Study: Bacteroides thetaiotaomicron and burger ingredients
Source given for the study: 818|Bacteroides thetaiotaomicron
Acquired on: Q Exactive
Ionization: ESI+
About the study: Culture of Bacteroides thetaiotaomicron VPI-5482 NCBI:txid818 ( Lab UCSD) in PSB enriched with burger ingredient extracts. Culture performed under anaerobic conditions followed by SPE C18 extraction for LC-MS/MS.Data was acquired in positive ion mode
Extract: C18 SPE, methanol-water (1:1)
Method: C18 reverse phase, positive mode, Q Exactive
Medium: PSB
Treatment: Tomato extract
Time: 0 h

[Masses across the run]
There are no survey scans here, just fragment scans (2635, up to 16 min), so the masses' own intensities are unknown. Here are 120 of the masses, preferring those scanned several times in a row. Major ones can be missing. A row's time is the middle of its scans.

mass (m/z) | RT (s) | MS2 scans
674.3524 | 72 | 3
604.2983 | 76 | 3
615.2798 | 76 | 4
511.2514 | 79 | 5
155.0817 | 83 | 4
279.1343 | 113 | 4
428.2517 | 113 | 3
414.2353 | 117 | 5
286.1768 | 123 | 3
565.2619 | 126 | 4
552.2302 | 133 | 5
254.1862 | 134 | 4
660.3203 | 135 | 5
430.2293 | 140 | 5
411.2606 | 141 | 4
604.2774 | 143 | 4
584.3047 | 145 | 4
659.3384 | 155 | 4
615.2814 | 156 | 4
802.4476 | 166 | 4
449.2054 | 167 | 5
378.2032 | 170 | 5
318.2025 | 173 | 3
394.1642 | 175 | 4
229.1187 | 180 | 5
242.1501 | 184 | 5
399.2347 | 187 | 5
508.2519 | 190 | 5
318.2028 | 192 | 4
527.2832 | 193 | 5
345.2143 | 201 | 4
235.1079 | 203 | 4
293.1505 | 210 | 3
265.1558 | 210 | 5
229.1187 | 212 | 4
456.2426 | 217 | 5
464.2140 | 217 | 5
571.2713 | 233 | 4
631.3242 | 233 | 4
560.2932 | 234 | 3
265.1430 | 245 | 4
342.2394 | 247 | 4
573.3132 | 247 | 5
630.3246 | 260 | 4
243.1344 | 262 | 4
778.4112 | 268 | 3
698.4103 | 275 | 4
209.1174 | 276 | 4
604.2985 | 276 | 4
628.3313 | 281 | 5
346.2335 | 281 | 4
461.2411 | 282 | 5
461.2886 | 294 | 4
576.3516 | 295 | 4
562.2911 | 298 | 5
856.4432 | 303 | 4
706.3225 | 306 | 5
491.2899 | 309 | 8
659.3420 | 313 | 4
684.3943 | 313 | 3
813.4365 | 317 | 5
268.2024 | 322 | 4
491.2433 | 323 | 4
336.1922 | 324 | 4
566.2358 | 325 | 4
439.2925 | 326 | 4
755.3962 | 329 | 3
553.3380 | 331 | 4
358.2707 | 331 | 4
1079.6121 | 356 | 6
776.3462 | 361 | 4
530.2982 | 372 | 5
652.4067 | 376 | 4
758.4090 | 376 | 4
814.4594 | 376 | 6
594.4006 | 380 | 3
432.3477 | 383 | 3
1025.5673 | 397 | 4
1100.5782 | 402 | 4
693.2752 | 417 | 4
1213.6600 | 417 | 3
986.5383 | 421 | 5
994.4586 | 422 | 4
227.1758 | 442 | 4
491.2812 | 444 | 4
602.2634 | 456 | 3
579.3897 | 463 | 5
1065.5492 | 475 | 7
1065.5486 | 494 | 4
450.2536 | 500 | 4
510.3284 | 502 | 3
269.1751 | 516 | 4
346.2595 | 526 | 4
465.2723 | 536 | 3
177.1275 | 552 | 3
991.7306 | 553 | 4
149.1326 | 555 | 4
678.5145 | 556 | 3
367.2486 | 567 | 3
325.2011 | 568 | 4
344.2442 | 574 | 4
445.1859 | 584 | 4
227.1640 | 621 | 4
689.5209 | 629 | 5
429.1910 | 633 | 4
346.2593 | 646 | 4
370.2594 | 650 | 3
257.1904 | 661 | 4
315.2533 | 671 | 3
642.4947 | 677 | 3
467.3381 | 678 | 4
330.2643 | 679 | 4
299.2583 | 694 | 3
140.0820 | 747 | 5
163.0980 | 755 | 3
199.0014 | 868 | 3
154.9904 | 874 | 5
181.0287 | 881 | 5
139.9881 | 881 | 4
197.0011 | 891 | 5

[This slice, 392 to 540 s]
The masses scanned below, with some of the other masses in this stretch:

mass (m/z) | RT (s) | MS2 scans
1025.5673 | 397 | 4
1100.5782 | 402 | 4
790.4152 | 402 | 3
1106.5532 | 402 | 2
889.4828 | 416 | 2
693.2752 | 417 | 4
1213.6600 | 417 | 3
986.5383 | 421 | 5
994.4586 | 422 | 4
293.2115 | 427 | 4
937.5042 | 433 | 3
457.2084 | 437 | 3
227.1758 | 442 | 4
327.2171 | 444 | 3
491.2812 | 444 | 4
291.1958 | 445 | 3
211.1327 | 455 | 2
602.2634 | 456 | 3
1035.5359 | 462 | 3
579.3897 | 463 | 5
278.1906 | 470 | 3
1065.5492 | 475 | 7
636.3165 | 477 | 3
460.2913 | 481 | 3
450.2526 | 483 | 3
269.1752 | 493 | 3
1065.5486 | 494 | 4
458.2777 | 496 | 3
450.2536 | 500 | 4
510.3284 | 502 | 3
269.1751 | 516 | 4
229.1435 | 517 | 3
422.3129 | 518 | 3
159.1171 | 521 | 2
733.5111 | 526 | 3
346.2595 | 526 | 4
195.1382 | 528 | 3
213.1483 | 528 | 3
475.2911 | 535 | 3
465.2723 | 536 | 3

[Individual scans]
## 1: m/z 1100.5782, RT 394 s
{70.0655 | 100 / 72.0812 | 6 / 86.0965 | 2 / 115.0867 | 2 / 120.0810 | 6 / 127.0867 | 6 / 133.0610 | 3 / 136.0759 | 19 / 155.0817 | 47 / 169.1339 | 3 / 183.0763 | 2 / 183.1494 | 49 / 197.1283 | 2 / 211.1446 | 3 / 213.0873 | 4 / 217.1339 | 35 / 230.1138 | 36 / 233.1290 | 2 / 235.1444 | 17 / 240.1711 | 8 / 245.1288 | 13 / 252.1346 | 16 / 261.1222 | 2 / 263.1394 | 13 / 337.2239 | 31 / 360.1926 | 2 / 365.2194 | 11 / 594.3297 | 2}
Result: Tentatively CCC(C)C(NC(=O)C1CCCN1C(=O)CNC(=O)C1CCCN1C(=O)C(Cc1ccccc1)NC(=O)C1CCCN1C(=O)C(Cc1ccc(O)cc1)NC(=O)C(N)C(C)C)C(=O)N1CCCC1C(=O)NC(CC(N)=O)C(=O)O or a related isomer (C55H77N11O13, [M+H]+). Estimated probability 0.56.
Fragment ions: 337.2239 C17H29N4O3+ | 263.1394 C14H19N2O3+ | 252.1346 C12H18N3O3+ | 245.1288 C14H17N2O2+ | 240.1711 C12H22N3O2+ | 235.1444 C13H19N2O2+ | 230.1138 C9H16N3O4+ | 217.1339 C13H17N2O+ | 213.0873 C9H13N2O4+ | 183.1494 C10H19N2O+ | 155.0817 C7H11N2O2+ | 136.0759 C8H10NO+ | 127.0867 C6H11N2O+ | 120.0810 C8H10N+ | 72.0812 C4H10N+ | 70.0655 C4H8N+

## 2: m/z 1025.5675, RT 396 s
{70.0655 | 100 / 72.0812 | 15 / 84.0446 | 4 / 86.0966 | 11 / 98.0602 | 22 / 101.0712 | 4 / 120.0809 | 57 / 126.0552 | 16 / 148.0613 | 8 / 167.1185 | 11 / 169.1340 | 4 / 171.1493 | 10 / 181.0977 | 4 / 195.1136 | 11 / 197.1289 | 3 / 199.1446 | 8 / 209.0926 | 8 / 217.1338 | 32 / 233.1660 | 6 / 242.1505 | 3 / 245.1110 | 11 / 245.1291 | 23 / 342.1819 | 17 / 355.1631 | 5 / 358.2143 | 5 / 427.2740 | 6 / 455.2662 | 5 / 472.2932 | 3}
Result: Tentative composition C50H77N10O13+. Estimated probability 0.75.
Fragment ions: 355.1631 C16H19N8O2+ | 342.1819 C19H24N3O3+ | 245.1291 C14H17N2O2+ | 233.1660 C14H21N2O+ | 217.1338 C13H17N2O+ | 209.0926 C10H13N2O3+ | 199.1446 C10H19N2O2+ | 195.1136 C10H15N2O2+ | 181.0977 C9H13N2O2+ | 171.1493 C9H19N2O+ | 167.1185 C9H15N2O+ | 126.0552 C6H8NO2+ | 120.0809 C8H10N+ | 98.0602 C5H8NO+ | 86.0966 C5H12N+ | 84.0446 C4H6NO+ | 72.0812 C4H10N+ | 70.0655 C4H8N+

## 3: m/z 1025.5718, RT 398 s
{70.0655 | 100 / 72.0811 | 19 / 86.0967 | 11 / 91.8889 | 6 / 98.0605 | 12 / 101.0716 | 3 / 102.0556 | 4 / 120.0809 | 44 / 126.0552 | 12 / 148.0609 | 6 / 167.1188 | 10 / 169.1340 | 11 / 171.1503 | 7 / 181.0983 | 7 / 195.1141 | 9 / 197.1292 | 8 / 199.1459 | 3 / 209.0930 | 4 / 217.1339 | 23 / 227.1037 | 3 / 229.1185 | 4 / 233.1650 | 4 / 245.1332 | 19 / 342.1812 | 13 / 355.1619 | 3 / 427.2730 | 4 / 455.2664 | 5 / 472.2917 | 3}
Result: Tentative composition C50H77N10O13+. Estimated probability 0.75.
Fragment ions: 427.2730 C13H35N10O6+ | 342.1812 C19H24N3O3+ | 245.1332 C19H17+ | 229.1185 C10H17N2O4+ | 217.1339 C13H17N2O+ | 197.1292 C10H17N2O2+ | 181.0983 C9H13N2O2+ | 171.1503 C9H19N2O+ | 169.1340 C9H17N2O+ | 167.1188 C9H15N2O+ | 148.0609 C5H10NO4+ | 126.0552 C6H8NO2+ | 120.0809 C8H10N+ | 98.0605 C5H8NO+ | 86.0967 C5H12N+ | 72.0811 C4H10N+ | 70.0655 C4H8N+

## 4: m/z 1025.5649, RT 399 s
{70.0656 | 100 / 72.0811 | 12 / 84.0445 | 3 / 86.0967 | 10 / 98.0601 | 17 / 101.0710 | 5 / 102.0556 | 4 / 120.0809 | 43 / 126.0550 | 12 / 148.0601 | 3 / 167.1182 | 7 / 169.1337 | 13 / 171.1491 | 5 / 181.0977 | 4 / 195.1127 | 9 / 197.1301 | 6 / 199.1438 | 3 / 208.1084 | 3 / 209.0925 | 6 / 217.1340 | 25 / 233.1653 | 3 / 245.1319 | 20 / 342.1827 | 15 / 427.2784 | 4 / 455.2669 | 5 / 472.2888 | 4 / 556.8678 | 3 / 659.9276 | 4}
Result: Likely formula C50H76N10O13 ([M+H]+, ion C50H77N10O13+). Estimated probability 0.74.
Fragment ions: 217.1340 C13H17N2O+ | 209.0925 C10H13N2O3+ | 195.1127 C10H15N2O2+ | 181.0977 C9H13N2O2+ | 171.1491 C9H19N2O+ | 169.1337 C9H17N2O+ | 167.1182 C9H15N2O+ | 126.0550 C6H8NO2+ | 120.0809 C8H10N+ | 101.0710 C4H9N2O+ | 98.0601 C5H8NO+ | 86.0967 C5H12N+ | 72.0811 C4H10N+ | 70.0656 C4H8N+

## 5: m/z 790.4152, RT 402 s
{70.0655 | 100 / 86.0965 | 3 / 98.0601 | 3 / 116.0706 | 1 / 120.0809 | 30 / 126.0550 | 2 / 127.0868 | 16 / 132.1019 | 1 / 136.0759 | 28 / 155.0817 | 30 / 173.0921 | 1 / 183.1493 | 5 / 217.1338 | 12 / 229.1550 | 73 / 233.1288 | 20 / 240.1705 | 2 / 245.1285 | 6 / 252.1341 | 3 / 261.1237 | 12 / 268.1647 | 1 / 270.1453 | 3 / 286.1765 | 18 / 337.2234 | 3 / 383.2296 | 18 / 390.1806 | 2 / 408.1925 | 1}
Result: Tentatively CCC(C)C(NC(=O)C1CCCN1C(=O)CNC(=O)C1CCCN1C(=O)C(Cc1ccccc1)NC(=O)C1CCCN1C(=O)C(N)Cc1ccc(O)cc1)C(=O)O or a related isomer (C41H55N7O9, [M+H]+). Estimated probability 0.70.
Fragment ions: 383.2296 C18H31N4O5+ | 286.1765 C13H24N3O4+ | 261.1237 C14H17N2O3+ | 245.1285 C14H17N2O2+ | 233.1288 C13H17N2O2+ | 229.1550 C11H21N2O3+ | 217.1338 C13H17N2O+ | 183.1493 C10H19N2O+ | 155.0817 C7H11N2O2+ | 136.0759 C8H10NO+ | 127.0868 C6H11N2O+ | 120.0809 C8H10N+ | 70.0655 C4H8N+

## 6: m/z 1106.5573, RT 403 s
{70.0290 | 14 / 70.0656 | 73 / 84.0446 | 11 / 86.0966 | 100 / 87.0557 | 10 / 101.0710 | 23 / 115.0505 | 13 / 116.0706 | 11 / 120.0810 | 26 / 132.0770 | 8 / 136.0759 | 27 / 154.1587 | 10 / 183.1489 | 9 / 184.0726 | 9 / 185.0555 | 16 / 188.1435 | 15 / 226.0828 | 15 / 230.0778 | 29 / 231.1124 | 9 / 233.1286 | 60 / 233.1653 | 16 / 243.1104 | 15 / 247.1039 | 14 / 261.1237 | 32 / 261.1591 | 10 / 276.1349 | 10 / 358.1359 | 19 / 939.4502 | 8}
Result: Likely formula C53H75N11O15 ([M+H]+, ion C53H76N11O15+). Estimated probability 0.70.
Fragment ions: 276.1349 C14H18N3O3+ | 261.1591 C13H19N5O+• | 261.1237 C14H17N2O3+ | 247.1039 C8H15N4O5+ | 243.1104 C10H11N8+ | 233.1653 C14H21N2O+ | 233.1286 C13H17N2O2+ | 231.1124 C13H15N2O2+ | 226.0828 C9H12N3O4+ | 188.1435 C13H18N+ | 185.0555 C7H9N2O4+ | 183.1489 C10H19N2O+ | 154.1587 C10H20N+ | 136.0759 C8H10NO+ | 132.0770 C4H10N3O2+ | 120.0810 C8H10N+ | 116.0706 C5H10NO2+ | 115.0505 C4H7N2O2+ | 101.0710 C4H9N2O+ | 87.0557 C3H7N2O+ | 86.0966 C5H12N+ | 84.0446 C4H6NO+ | 70.0656 C4H8N+ | 70.0290 C3H4NO+

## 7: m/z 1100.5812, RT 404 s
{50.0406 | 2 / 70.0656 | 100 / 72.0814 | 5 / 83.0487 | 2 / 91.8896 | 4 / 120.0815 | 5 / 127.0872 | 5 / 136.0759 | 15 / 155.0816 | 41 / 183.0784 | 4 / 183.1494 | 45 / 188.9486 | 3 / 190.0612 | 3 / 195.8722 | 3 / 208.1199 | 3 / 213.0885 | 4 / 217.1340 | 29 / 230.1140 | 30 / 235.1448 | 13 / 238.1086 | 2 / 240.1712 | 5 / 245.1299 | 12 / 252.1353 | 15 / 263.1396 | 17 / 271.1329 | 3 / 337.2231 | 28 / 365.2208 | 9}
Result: Tentatively CCC(C)C(NC(=O)C1CCCN1C(=O)CNC(=O)C1CCCN1C(=O)C(Cc1ccccc1)NC(=O)C1CCCN1C(=O)C(Cc1ccc(O)cc1)NC(=O)C(N)C(C)C)C(=O)N1CCCC1C(=O)NC(CC(N)=O)C(=O)O or a related isomer (C55H77N11O13, [M+H]+). Estimated probability 0.56.
Fragment ions: 365.2208 C19H25N8+ | 263.1396 C14H19N2O3+ | 252.1353 C12H18N3O3+ | 240.1712 C12H22N3O2+ | 235.1448 C13H19N2O2+ | 230.1140 C9H16N3O4+ | 217.1340 C13H17N2O+ | 213.0885 C10H9N6+ | 183.1494 C10H19N2O+ | 155.0816 C7H11N2O2+ | 136.0759 C8H10NO+ | 127.0872 C6H11N2O+ | 120.0815 C8H10N+ | 72.0814 C4H10N+ | 70.0656 C4H8N+

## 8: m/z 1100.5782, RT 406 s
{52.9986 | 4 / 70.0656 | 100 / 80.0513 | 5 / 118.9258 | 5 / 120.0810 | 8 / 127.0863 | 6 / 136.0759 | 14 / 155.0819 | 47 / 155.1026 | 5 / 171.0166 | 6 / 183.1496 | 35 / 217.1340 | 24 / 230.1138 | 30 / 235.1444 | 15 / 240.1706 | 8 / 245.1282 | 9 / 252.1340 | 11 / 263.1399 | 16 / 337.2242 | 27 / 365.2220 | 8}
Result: Tentatively CCC(C)C(NC(=O)C1CCCN1C(=O)CNC(=O)C1CCCN1C(=O)C(Cc1ccccc1)NC(=O)C1CCCN1C(=O)C(Cc1ccc(O)cc1)NC(=O)C(N)C(C)C)C(=O)N1CCCC1C(=O)NC(CC(N)=O)C(=O)O or a related isomer (C55H77N11O13, [M+H]+). Estimated probability 0.55.
Fragment ions: 365.2220 C23H29N2O2+ | 337.2242 C17H29N4O3+ | 263.1399 C14H19N2O3+ | 252.1340 C12H18N3O3+ | 245.1282 C14H17N2O2+ | 240.1706 C12H22N3O2+ | 235.1444 C13H19N2O2+ | 230.1138 C9H16N3O4+ | 217.1340 C13H17N2O+ | 183.1496 C10H19N2O+ | 155.0819 C7H11N2O2+ | 136.0759 C8H10NO+ | 127.0863 C6H11N2O+ | 120.0810 C8H10N+ | 70.0656 C4H8N+

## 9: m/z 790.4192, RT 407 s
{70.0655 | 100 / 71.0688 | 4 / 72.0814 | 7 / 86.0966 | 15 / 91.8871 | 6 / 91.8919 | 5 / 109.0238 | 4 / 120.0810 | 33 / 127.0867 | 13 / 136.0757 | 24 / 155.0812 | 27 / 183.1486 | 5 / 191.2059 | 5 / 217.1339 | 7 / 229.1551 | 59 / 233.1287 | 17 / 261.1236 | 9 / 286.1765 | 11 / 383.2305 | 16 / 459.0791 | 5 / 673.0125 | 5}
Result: Small ions: 136.0757 C8H10NO+, 127.0867 C6H11N2O+, 120.0810 C8H10N+, 86.0966 C5H12N+, 72.0814 C4H10N+, 70.0655 C4H8N+.

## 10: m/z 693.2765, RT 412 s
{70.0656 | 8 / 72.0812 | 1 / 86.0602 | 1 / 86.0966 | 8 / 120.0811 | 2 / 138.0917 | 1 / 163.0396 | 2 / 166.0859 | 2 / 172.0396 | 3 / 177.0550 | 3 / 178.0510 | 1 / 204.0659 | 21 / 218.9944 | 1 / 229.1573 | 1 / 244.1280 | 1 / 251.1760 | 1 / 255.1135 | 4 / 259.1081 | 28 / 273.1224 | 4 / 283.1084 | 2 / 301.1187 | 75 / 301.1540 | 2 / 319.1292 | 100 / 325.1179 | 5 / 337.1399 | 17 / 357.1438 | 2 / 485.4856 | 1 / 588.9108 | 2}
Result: Tentative composition C35H41N4O11+. Estimated probability 0.74. Class: Tetrapyrroles and derivatives.
Fragment ions: 337.1399 C16H21N2O6+ | 325.1179 C18H17N2O4+ | 319.1292 C16H19N2O5+ | 301.1187 C16H17N2O4+ | 259.1081 C14H15N2O3+ | 204.0659 C11H10NO3+ | 86.0966 C5H12N+ | 70.0656 C4H8N+

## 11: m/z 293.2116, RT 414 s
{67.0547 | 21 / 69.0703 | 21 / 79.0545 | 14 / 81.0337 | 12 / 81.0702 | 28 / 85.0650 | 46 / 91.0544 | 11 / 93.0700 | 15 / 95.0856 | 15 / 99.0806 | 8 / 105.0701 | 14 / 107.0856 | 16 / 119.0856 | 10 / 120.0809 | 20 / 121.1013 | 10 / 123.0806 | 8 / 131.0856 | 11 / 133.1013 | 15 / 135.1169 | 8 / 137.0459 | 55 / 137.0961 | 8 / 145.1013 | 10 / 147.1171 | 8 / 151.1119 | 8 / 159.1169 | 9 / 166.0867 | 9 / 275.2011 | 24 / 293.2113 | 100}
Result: Precursor loses H2O to 275.2011. Small ions: 159.1169 C12H15+, 151.1119 C10H15O+, 147.1171 C11H15+, 145.1013 C11H13+, 137.0961 C9H13O+, 135.1169 C10H15+, 133.1013 C10H13+, 131.0856 C10H11+, 123.0806 C8H11O+, 121.1013 C9H13+, 119.0856 C9H11+, 107.0856 C8H11+, 105.0701 C8H9+, 99.0806 C6H11O+, 95.0856 C7H11+, 93.0700 C7H9+, 91.0544 C7H7+, 85.0650 C5H9O+, 81.0702 C6H9+, 81.0337 C5H5O+, 79.0545 C6H7+, 69.0703 C5H9+, 67.0547 C5H7+.

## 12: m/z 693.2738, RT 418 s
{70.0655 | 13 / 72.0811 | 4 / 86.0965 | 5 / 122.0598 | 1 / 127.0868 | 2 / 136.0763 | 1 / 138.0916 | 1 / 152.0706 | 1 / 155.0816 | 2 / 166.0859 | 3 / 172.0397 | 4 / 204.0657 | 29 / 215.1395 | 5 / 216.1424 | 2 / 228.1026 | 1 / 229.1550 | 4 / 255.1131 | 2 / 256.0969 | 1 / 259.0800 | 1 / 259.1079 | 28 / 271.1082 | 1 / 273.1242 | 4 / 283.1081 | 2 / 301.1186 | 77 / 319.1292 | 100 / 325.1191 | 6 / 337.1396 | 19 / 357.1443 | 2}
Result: Tentative composition C35H41N4O11+. Estimated probability 0.74.
Fragment ions: 337.1396 C16H21N2O6+ | 325.1191 C18H17N2O4+ | 319.1292 C16H19N2O5+ | 301.1186 C16H17N2O4+ | 259.1079 C14H15N2O3+ | 215.1395 C10H19N2O3+ | 204.0657 C11H10NO3+ | 86.0965 C5H12N+ | 70.0655 C4H8N+

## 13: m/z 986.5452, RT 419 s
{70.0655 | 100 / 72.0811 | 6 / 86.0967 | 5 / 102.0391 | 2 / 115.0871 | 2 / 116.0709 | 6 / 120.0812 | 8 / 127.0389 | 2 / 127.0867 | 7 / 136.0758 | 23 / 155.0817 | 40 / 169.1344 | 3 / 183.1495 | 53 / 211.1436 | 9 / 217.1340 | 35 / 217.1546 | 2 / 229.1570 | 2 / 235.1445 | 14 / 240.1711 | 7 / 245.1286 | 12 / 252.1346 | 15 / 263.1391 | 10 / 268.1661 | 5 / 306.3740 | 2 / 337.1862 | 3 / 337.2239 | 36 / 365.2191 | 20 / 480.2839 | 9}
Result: Tentative composition C44H76N9O16+. Another ion of the same compound would help confirm this. Estimated probability 0.70.
Fragment ions: 337.2239 C17H29N4O3+ | 268.1661 C13H22N3O3+ | 263.1391 C14H19N2O3+ | 252.1346 C12H18N3O3+ | 245.1286 C14H17N2O2+ | 240.1711 C12H22N3O2+ | 235.1445 C13H19N2O2+ | 217.1340 C13H17N2O+ | 211.1436 C11H19N2O2+ | 183.1495 C10H19N2O+ | 155.0817 C7H11N2O2+ | 136.0758 C8H10NO+ | 127.0867 C6H11N2O+ | 120.0812 C8H10N+ | 116.0709 C5H10NO2+ | 86.0967 C5H12N+ | 72.0811 C4H10N+ | 70.0655 C4H8N+

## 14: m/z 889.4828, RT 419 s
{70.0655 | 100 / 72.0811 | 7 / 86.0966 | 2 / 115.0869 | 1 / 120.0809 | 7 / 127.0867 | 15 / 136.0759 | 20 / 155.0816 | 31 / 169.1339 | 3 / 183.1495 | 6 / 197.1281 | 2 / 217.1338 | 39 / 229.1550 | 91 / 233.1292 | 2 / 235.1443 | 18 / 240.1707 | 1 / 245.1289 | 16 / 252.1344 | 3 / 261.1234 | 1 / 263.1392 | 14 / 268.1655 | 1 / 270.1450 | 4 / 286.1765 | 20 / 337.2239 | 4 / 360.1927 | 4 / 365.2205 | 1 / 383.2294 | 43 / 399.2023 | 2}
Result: Tentatively CCC(C)C(NC(=O)C1CCCN1C(=O)CNC(=O)C1CCCN1C(=O)C(Cc1ccccc1)NC(=O)C1CCCN1C(=O)C(Cc1ccc(O)cc1)NC(=O)C(N)C(C)C)C(=O)O or a related isomer (C46H64N8O10, [M+H]+). Estimated probability 0.52.
Fragment ions: 286.1765 C13H24N3O4+ | 263.1392 C14H19N2O3+ | 245.1289 C14H17N2O2+ | 235.1443 C13H19N2O2+ | 229.1550 C11H21N2O3+ | 217.1338 C13H17N2O+ | 183.1495 C10H19N2O+ | 155.0816 C7H11N2O2+ | 136.0759 C8H10NO+ | 127.0867 C6H11N2O+ | 120.0809 C8H10N+ | 72.0811 C4H10N+ | 70.0655 C4H8N+
Chance of each structure for C46H64N8O10 [M+H]+: CCC(C)C(NC(=O)C1CCCN1C(=O)CNC(=O)C1CCCN1C(=O)C(Cc1ccccc1)NC(=O)C1CCCN1C(=O)C(Cc1ccc(O)cc1)NC(=O)C(N)C(C)C)C(=O)O 0.23 | CCC(C)C(NC(=O)C1CCCN1C(=O)CNC(=O)C1CCCN1C(=O)C(Cc1ccccc1)NC(=O)C1CCCN1C(=O)C(NC(=O)C(N)Cc1ccc(O)cc1)C(C)C)C(=O)O (in silico) 0.03 | something else 0.74

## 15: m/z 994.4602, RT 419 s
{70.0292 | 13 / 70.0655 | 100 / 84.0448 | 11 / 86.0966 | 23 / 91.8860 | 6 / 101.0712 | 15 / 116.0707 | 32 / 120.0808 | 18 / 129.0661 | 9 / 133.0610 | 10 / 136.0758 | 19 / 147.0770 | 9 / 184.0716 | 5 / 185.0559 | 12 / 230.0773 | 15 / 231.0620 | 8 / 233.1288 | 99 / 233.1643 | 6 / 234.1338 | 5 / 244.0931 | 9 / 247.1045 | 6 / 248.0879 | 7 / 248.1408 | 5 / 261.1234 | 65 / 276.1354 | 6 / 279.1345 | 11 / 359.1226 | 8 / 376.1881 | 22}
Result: Small ions: 147.0770 C5H11N2O3+, 136.0758 C8H10NO+, 129.0661 C5H9N2O2+, 120.0808 C8H10N+, 116.0707 C5H10NO2+, 101.0712 C4H9N2O+, 86.0966 C5H12N+, 84.0448 C4H6NO+, 70.0655 C4H8N+, 70.0292 C3H4NO+.

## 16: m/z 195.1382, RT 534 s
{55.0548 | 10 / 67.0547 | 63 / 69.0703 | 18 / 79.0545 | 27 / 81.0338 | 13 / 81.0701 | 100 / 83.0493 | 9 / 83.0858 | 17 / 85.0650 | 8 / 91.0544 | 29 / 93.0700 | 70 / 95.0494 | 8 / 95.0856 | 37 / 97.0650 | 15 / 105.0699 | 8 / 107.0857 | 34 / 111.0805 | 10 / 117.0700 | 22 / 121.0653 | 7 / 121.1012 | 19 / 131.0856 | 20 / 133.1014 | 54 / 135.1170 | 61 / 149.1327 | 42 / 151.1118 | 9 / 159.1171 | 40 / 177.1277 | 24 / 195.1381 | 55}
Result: Composition C12H19O2+; not identified further. Estimated probability 1.00.
Fragment ions: 195.1381 C12H19O2+ (precursor) | 177.1277 C12H17O+ | 159.1171 C12H15+ | 151.1118 C10H15O+ | 149.1327 C11H17+ | 135.1170 C10H15+ | 133.1014 C10H13+ | 131.0856 C10H11+ | 121.1012 C9H13+ | 121.0653 C8H9O+ | 117.0700 C9H9+ | 111.0805 C7H11O+ | 107.0857 C8H11+ | 105.0699 C8H9+ | 97.0650 C6H9O+ | 95.0856 C7H11+ | 95.0494 C6H7O+ | 93.0700 C7H9+ | 91.0544 C7H7+ | 85.0650 C5H9O+ | 83.0858 C6H11+ | 83.0493 C5H7O+ | 81.0701 C6H9+ | 81.0338 C5H5O+ | 79.0545 C6H7+ | 69.0703 C5H9+ | 67.0547 C5H7+ | 55.0548 C4H7+

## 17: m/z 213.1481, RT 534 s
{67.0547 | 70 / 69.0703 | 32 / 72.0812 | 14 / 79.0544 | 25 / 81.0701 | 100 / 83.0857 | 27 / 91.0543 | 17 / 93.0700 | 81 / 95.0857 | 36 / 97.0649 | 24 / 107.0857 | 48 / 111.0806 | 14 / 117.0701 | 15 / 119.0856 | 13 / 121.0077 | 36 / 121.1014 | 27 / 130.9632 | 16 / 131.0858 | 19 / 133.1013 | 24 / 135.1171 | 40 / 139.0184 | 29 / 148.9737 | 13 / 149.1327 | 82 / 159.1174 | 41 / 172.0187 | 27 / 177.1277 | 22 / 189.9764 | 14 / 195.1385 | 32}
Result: Level 4: C12H21O3+.
Fragment ions: 195.1385 C12H19O2+ | 177.1277 C12H17O+ | 159.1174 C12H15+ | 149.1327 C11H17+ | 135.1171 C10H15+ | 133.1013 C10H13+ | 131.0858 C10H11+ | 121.1014 C9H13+ | 119.0856 C9H11+ | 117.0701 C9H9+ | 111.0806 C7H11O+ | 107.0857 C8H11+ | 97.0649 C6H9O+ | 95.0857 C7H11+ | 93.0700 C7H9+ | 91.0543 C7H7+ | 83.0857 C6H11+ | 81.0701 C6H9+ | 79.0544 C6H7+ | 69.0703 C5H9+ | 67.0547 C5H7+

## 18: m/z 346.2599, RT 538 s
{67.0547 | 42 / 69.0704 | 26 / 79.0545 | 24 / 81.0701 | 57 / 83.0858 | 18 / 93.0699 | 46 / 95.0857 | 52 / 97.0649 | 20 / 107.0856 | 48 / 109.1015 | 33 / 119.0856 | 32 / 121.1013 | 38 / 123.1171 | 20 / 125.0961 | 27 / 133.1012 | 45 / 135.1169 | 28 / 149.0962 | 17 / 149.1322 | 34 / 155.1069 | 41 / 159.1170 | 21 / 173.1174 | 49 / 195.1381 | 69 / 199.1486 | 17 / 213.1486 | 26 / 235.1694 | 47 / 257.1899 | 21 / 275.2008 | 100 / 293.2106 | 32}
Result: Likely formula C18H32O5 ([M+NH4]+, ion C18H36NO5+). Estimated probability 0.97.
Fragment ions: 293.2106 C18H29O3+ | 275.2008 C18H27O2+ | 257.1899 C18H25O+ | 235.1694 C15H23O2+ | 213.1486 C12H21O3+ | 199.1486 C15H19+ | 173.1174 C9H17O3+ | 159.1170 C12H15+ | 155.1069 C9H15O2+ | 149.1322 C11H17+ | 149.0962 C10H13O+ | 135.1169 C10H15+ | 133.1012 C10H13+ | 125.0961 C8H13O+ | 123.1171 C9H15+ | 121.1013 C9H13+ | 119.0856 C9H11+ | 109.1015 C8H13+ | 107.0856 C8H11+ | 97.0649 C6H9O+ | 95.0857 C7H11+ | 93.0699 C7H9+ | 83.0858 C6H11+ | 81.0701 C6H9+ | 79.0545 C6H7+ | 69.0704 C5H9+ | 67.0547 C5H7+

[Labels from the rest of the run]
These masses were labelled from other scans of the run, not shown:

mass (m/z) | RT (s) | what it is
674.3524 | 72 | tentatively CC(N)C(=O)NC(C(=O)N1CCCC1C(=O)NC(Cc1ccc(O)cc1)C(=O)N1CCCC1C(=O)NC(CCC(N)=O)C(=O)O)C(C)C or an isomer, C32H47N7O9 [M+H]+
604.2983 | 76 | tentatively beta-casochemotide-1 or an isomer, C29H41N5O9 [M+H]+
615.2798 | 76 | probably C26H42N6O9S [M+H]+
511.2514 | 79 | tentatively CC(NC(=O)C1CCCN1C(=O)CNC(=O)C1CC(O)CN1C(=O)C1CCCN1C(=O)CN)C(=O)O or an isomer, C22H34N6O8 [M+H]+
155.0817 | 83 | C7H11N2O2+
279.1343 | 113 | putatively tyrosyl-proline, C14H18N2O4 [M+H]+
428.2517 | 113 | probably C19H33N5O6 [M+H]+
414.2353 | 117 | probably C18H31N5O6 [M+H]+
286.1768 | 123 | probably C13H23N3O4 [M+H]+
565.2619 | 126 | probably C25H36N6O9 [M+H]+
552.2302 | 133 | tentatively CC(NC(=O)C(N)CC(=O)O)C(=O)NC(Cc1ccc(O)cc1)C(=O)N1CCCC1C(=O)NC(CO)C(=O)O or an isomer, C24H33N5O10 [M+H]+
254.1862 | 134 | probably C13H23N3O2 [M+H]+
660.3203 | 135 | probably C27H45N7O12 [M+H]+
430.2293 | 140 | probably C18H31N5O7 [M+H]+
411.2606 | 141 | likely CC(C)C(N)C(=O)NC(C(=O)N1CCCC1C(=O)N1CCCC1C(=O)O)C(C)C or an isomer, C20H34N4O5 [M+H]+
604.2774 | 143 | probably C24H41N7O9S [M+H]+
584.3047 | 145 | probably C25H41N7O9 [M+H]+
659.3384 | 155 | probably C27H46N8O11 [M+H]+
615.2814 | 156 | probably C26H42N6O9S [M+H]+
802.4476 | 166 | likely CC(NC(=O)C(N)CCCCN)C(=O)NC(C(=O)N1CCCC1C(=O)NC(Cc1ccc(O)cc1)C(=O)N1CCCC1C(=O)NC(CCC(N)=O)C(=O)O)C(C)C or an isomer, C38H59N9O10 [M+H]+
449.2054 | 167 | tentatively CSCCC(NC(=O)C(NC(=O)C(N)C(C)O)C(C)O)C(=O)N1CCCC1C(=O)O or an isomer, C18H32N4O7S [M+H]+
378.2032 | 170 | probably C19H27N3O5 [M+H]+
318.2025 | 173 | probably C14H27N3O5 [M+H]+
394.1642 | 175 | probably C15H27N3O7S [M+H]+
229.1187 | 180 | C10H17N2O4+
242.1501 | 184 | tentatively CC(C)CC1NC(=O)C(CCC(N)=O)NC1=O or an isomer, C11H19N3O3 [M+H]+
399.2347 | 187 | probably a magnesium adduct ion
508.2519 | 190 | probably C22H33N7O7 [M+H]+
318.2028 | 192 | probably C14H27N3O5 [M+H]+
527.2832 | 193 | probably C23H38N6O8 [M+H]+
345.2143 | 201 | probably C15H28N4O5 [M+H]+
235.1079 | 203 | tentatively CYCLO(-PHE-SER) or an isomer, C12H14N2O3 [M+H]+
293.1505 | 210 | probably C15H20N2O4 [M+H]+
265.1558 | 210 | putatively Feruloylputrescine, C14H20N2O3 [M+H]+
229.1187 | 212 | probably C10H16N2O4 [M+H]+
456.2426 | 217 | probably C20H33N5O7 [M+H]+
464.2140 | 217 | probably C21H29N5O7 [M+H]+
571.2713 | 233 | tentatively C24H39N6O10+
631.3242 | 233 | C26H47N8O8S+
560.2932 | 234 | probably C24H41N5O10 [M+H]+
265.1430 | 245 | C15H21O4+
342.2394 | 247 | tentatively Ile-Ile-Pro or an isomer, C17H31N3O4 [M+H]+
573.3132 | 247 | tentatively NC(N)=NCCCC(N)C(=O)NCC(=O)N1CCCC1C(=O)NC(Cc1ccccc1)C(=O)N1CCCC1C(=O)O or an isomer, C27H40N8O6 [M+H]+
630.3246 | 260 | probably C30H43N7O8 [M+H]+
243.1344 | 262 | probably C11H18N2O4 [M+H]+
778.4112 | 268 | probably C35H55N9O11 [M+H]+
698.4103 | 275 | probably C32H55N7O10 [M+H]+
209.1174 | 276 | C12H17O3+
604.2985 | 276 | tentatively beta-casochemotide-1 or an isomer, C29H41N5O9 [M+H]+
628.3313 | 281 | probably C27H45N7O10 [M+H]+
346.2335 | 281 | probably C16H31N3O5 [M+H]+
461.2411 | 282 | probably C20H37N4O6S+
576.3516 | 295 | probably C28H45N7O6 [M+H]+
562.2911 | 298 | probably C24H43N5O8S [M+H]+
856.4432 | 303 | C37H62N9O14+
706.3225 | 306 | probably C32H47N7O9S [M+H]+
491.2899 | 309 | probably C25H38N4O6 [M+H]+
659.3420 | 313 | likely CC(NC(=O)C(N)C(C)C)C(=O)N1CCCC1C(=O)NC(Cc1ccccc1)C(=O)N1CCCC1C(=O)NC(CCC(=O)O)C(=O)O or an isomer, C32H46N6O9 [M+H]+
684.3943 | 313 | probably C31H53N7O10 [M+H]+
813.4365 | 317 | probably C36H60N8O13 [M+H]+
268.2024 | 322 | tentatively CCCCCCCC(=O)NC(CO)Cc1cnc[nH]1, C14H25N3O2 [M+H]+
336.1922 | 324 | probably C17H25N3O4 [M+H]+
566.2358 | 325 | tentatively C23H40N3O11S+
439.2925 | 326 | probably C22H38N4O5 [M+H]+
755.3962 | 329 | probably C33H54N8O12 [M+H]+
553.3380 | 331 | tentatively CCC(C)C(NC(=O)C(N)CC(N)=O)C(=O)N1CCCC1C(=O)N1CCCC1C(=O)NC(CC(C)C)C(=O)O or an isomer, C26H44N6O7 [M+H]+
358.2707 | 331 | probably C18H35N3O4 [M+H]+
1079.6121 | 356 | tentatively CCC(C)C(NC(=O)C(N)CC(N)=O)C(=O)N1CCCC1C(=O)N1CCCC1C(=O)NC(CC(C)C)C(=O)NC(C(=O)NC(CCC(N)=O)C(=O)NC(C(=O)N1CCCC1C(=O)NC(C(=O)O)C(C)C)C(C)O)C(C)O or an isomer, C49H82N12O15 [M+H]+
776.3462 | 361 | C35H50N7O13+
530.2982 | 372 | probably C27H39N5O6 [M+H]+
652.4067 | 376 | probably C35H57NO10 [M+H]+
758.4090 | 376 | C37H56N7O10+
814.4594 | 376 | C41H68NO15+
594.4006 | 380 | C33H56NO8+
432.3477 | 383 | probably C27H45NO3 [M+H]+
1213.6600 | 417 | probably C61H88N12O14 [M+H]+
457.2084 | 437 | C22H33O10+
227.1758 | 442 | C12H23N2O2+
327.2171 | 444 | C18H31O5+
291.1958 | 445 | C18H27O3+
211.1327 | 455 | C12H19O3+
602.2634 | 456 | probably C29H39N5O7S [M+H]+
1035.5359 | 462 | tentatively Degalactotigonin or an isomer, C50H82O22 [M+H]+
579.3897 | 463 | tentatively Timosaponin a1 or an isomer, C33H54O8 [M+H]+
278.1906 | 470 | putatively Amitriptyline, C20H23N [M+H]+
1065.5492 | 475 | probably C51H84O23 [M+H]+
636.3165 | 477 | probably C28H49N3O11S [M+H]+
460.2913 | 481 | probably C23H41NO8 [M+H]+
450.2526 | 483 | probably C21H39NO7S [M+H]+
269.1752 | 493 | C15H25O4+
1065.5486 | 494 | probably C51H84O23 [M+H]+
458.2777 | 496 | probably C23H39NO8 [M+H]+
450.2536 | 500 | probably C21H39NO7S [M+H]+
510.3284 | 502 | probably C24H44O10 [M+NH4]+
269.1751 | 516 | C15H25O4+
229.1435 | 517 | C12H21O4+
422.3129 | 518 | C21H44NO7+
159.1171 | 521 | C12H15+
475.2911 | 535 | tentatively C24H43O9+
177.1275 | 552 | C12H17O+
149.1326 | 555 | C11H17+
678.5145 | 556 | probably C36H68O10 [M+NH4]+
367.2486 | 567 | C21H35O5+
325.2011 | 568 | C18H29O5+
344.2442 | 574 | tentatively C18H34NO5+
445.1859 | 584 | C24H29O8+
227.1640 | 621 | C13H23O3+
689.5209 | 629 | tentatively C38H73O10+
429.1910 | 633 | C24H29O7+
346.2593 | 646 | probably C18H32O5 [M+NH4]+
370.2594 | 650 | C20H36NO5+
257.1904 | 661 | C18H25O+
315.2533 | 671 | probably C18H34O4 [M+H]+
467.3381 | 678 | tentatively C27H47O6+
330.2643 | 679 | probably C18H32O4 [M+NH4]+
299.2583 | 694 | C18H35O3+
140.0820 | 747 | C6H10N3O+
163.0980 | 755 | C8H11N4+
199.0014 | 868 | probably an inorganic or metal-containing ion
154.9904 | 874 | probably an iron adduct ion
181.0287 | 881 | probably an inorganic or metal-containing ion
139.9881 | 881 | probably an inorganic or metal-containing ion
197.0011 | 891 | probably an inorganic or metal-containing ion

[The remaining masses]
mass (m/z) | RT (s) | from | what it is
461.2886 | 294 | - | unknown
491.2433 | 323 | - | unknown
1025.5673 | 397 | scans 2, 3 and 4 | probably C50H76N10O13 [M+H]+
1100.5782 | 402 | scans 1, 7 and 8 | tentatively CCC(C)C(NC(=O)C1CCCN1C(=O)CNC(=O)C1CCCN1C(=O)C(Cc1ccccc1)NC(=O)C1CCCN1C(=O)C(Cc1ccc(O)cc1)NC(=O)C(N)C(C)C)C(=O)N1CCCC1C(=O)NC(CC(N)=O)C(=O)O or an isomer, C55H77N11O13 [M+H]+
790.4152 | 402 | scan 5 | tentatively CCC(C)C(NC(=O)C1CCCN1C(=O)CNC(=O)C1CCCN1C(=O)C(Cc1ccccc1)NC(=O)C1CCCN1C(=O)C(N)Cc1ccc(O)cc1)C(=O)O or an isomer, C41H55N7O9 [M+H]+
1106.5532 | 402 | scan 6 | probably C53H75N11O15 [M+H]+
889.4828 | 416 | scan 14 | tentatively CCC(C)C(NC(=O)C1CCCN1C(=O)CNC(=O)C1CCCN1C(=O)C(Cc1ccccc1)NC(=O)C1CCCN1C(=O)C(Cc1ccc(O)cc1)NC(=O)C(N)C(C)C)C(=O)O or an isomer, C46H64N8O10 [M+H]+
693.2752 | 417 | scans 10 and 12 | tentatively C35H41N4O11+
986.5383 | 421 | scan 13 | tentatively C44H76N9O16+
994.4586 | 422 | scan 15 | unknown
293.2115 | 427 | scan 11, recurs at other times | unknown (perhaps background, or a peak's tail)
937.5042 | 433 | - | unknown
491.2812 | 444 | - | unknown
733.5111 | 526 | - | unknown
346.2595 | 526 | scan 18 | probably C18H32O5 [M+NH4]+
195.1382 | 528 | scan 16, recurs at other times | C12H19O2+ (perhaps background, or a peak's tail)
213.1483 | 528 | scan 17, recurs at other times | C12H21O3+ (perhaps background, or a peak's tail)
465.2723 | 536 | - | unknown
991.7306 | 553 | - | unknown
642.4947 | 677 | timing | probably [2M+NH4]+ of the molecule that gives 330.2643 (C18H32O4)

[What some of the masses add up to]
- At 679 s, 2 masses probably come from one molecule, C18H32O4: 330.2643 [M+NH4]+ and 642.4947 [2M+NH4]+.